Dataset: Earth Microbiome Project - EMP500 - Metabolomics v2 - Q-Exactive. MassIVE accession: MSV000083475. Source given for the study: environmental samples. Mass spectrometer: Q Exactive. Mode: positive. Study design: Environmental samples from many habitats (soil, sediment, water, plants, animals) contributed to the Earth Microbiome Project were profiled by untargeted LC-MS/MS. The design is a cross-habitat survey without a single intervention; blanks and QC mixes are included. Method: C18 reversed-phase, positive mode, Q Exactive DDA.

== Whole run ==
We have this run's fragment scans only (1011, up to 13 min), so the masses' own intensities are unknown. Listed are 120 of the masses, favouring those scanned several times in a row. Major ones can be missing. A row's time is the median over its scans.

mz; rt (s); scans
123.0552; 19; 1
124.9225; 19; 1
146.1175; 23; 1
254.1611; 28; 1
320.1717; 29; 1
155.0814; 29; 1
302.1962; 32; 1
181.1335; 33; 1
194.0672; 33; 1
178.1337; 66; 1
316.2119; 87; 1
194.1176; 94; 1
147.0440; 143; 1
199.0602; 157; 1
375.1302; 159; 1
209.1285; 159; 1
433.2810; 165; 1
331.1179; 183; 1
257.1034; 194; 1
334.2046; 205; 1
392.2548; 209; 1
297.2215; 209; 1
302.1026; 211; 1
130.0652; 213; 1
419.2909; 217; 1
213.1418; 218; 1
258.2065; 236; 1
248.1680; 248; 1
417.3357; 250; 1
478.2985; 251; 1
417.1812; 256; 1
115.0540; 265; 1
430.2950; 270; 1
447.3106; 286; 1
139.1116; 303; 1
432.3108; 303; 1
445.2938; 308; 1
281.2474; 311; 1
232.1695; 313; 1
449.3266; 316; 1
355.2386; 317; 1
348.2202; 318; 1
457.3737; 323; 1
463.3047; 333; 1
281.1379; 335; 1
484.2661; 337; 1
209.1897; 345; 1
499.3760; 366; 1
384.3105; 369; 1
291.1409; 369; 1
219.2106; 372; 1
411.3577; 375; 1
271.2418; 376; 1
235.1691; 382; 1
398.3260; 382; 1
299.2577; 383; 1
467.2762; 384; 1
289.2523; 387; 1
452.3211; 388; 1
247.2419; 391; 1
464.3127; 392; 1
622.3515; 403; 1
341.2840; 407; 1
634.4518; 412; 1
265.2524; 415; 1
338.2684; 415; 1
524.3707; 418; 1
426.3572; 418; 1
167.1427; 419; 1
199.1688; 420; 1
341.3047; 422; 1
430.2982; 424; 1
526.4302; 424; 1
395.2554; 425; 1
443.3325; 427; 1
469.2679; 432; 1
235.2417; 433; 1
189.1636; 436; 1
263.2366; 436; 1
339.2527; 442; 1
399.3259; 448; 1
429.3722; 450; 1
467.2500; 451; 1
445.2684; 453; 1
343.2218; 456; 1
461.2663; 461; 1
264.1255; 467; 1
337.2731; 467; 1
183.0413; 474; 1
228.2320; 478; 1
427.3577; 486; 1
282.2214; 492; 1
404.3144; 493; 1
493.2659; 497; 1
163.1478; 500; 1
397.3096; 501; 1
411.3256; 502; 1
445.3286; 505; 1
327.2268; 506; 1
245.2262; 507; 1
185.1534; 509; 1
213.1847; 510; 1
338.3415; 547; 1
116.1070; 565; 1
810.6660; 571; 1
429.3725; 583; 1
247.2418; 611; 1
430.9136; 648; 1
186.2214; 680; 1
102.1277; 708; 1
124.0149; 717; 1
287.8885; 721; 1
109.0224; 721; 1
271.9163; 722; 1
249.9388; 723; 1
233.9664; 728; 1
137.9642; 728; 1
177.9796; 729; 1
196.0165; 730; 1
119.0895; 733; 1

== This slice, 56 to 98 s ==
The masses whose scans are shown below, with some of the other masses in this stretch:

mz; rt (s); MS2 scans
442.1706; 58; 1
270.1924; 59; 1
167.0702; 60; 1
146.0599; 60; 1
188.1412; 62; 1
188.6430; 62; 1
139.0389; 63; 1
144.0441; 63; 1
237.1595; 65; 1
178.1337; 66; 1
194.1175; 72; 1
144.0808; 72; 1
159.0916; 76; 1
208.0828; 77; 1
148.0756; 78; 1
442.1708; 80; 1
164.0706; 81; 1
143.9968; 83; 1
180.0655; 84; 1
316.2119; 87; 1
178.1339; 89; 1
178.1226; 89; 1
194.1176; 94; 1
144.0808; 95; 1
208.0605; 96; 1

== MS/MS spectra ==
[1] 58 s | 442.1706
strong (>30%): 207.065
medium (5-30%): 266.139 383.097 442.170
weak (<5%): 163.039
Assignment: Neutral losses: C3H9N to 383.097. Ranked ion formulas (unconfirmed): C20H28NO10+, score 0.85. If right, neutral C20H24O10, [M+NH4]+. Under C20H28NO10+: assigned ions: 383.097 C17H19O10+, 266.139 C14H20NO4+, 207.065 C11H11O4+, 163.039 C9H7O3+. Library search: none.

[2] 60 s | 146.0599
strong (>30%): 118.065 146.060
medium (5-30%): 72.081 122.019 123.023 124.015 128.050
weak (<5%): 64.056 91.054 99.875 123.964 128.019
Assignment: Composition C9H8NO+; not identified further. Confidence 1.00.
Fragment ions: 91.054 = C7H7+ (C2HNO lost); 118.065 = C8H8N+ (CO lost); 128.050 = C9H6N+ (H2O lost); 146.060 = C9H8NO+ precursor

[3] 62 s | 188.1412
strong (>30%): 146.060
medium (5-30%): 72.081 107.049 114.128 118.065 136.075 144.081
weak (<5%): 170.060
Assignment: By mass alone: 114.128 C7H16N+, 72.081 C4H10N+. Formula: undetermined. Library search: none.

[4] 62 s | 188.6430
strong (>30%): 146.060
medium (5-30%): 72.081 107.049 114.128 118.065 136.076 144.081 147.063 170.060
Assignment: Formula: undetermined. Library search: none.

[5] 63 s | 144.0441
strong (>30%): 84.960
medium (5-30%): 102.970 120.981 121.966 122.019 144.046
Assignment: Best ion formula, uncertain: C9H6NO+. This scan alone may not settle the call. Some main peaks are unassigned, so the spectrum may be mixed.

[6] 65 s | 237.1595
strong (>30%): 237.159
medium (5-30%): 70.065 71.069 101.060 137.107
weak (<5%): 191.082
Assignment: C13H21N2O2+; most likely C13H20N2O2 as [M+H]+. No structure assigned. Confidence 0.75. Likely class: Carboxylic acids and derivatives.
Fragment ions: 70.065 = C4H8N+ (C9H13NO2 lost); 101.060 = C5H9O2+ (C8H12N2 lost); 137.107 = C8H13N2+ (C5H8O2 lost); 237.159 = C13H21N2O2+ precursor

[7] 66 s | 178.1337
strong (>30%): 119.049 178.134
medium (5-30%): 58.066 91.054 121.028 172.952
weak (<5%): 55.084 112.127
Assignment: Best ion formula, uncertain: C10H16N3+.

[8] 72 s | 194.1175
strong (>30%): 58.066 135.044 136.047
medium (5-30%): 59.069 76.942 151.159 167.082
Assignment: C11H16NO2+; most likely C11H15NO2 as [M+H]+. No structure assigned. Some main peaks are unassigned, so the spectrum may be mixed.

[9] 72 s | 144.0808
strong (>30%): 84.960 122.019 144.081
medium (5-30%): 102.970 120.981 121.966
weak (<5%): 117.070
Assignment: Composition C10H10N+; not identified further. This scan alone may not settle the call. Some main peaks are unassigned, so the spectrum may be mixed.

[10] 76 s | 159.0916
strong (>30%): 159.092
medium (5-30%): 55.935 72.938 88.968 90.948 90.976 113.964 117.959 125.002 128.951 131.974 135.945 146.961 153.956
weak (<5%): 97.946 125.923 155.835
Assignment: Composition C10H11N2+; not identified further. This scan alone may not settle the call.

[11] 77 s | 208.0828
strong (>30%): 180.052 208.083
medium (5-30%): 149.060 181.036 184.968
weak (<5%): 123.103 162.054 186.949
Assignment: Best ion formula, uncertain: C8H10N5O2+. Confidence 0.70.
Fragment ions: 180.052 = C6H6N5O2+ (C2H4 lost); 208.083 = C8H10N5O2+ precursor

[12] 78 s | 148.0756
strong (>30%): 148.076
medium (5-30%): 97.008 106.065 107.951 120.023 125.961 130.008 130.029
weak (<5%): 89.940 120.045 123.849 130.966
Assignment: C9H10NO+; most likely C9H9NO as [M+H]+. No structure assigned.

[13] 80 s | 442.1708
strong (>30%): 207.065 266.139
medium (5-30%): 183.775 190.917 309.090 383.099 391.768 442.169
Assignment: Neutral losses: C3H9N to 383.099, C6H8O6 to 266.139. Formula: undetermined. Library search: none.

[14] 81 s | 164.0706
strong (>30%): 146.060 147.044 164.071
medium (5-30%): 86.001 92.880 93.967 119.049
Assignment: C9H10NO2+; most likely C9H9NO2 as [M+H]+. No structure assigned. Confidence 0.90.
Fragment ions: 119.049 = C8H7O+ (CH3NO lost); 146.060 = C9H8NO+ (H2O lost); 147.044 = C9H7O2+ (NH3 lost); 164.071 = C9H10NO2+ precursor
Candidates, with the chance of each: 9% 3-(5-amino-2-hydroxyphenyl)prop-2-enal, Nc1ccc(O)c(C=CC=O)c1 as [M+H]+; 4% 5-(2-aminoethyl)-2-hydroxybenzoic acid, NCCc1ccc(O)c(C(=O)O)c1 as [M+H-H2O]+; 3% 8-hydroxy-3,4-dihydro-2H-isoquinolin-1-one, O=C1NCCc2cccc(O)c21 as [M+H]+; 84% not listed

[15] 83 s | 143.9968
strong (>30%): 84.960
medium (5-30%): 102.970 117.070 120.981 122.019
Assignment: Likely inorganic or metal-containing ion. Confidence 0.80.

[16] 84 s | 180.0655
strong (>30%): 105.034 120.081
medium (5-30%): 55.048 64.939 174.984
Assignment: C9H10NO3+; most likely C9H9NO3 as [M+H]+. No structure assigned. This scan alone may not settle the call. Confidence 0.86.
Fragment ions: 105.034 = C7H5O+ (C2H5NO2 lost)
Candidates for C9H9NO3 [M+H]+, with the chance of each: 31% Hippuric acid, O=C(O)CNC(=O)c1ccccc1; 5% endo-N-Hydroxy-5-norbornene-2,3-dicarboximide, O=C1C2C3C=CC(C3)C2C(=O)N1O; 3% O=C(O)CNC=C1C=CC=CC1=O; 61% not listed

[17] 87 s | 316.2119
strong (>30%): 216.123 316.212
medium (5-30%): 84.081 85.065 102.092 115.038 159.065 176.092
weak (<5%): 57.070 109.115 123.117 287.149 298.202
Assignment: [M+H]+ of C16H29NO5; best candidate, uncertain: COC(=O)CCC(=O)OCCN1C(C)(C)CC(O)CC1(C)C. Confidence 0.65.
Fragment ions: 57.070 = C4H9+; 84.081 = C5H10N+; 85.065 = C5H9O+; 102.092 = C5H12NO+; 115.038 = C5H7O3+; 123.117 = C9H15+ (C7H15NO5 lost); 159.065 = C7H11O4+ (C9H19NO lost); 176.092 = C7H14NO4+ (C9H16O lost); 216.123 = C10H18NO4+ (C6H12O lost); 316.212 = C16H30NO5+ precursor
Candidates for C16H29NO5 [M+H]+, with the chance of each: 65% COC(=O)CCC(=O)OCCN1C(C)(C)CC(O)CC1(C)C; 6% C=C(CC(=O)OC)OOCCN1C(C)(C)CC(O)CC1(C)C; 3% COC(=O)CCC(=O)OCCN1C(C)(C)CCC(O)C1(C)C; 26% not listed

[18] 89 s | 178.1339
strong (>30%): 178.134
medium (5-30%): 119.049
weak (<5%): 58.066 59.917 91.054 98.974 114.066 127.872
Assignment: Best ion formula, uncertain: C10H16N3+.

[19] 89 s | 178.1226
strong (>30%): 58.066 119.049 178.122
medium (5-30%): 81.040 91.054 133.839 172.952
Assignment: Composition C11H16NO+; not identified further. Confidence 1.00.
Fragment ions: 58.066 = C3H8N+ (C8H8O lost); 91.054 = C7H7+ (C4H9NO lost); 119.049 = C8H7O+ (C3H9N lost); 178.122 = C11H16NO+ precursor
Candidates for C11H16NO [M]+, with the chance of each: 34% (3-formylphenyl)methyl-trimethylazanium, C[N+](C)(C)Cc1cccc(C=O)c1; 27% (2-formylphenyl)methyl-trimethylazanium, C[N+](C)(C)Cc1ccccc1C=O; 16% trimethyl(phenacyl)azanium, C[N+](C)(C)CC(=O)c1ccccc1; 4% (4-formylphenyl)methyl-trimethylazanium, C[N+](C)(C)Cc1ccc(C=O)cc1; 19% not listed

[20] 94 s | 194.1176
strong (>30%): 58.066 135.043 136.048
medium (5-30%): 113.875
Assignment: C11H16NO2+; most likely C11H15NO2 as [M+H]+. No structure assigned. Some main peaks are unassigned, so the spectrum may be mixed.

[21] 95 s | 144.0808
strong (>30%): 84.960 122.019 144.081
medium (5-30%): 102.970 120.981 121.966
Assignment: Composition C10H10N+; not identified further. This scan alone may not settle the call. Some main peaks are unassigned, so the spectrum may be mixed.

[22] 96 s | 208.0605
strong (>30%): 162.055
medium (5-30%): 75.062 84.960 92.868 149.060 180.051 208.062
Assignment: C10H10NO4+; most likely C10H9NO4 as [M+H]+. No structure assigned. Confidence 0.88.
Fragment ions: 149.060 = C9H9O2+ (CHNO2 lost); 162.055 = C9H8NO2+ (CH2O2 lost); 208.062 = C10H10NO4+ precursor

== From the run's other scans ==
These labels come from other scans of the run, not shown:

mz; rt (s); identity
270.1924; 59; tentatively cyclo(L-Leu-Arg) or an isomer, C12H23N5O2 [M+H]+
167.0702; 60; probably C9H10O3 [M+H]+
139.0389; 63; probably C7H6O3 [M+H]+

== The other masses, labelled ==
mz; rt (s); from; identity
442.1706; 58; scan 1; not assigned
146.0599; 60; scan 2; C9H8NO+
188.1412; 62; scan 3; not assigned
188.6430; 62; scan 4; not assigned
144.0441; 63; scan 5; tentatively C9H6NO+ (the spectrum may be mixed)
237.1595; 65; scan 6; probably C13H20N2O2 [M+H]+
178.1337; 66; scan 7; tentatively C10H16N3+
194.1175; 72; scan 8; probably C11H15NO2 [M+H]+ (the spectrum may be mixed)
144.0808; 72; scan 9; probably C10H10N+ (the spectrum may be mixed)
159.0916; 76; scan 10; probably C10H11N2+
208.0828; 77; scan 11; tentatively C8H10N5O2+
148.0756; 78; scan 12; probably C9H9NO [M+H]+
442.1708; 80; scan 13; not assigned
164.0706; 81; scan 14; probably C9H9NO2 [M+H]+
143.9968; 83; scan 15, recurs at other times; probably an inorganic or metal-containing ion (perhaps background, or a peak's tail)
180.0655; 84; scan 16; probably C9H9NO3 [M+H]+
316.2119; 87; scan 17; tentatively COC(=O)CCC(=O)OCCN1C(C)(C)CC(O)CC1(C)C, C16H29NO5 [M+H]+, usually a lab contaminant
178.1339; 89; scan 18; tentatively C10H16N3+
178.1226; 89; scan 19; C11H16NO+
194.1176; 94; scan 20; probably C11H15NO2 [M+H]+ (the spectrum may be mixed)
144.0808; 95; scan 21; probably C10H10N+ (the spectrum may be mixed)
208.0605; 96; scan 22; probably C10H9NO4 [M+H]+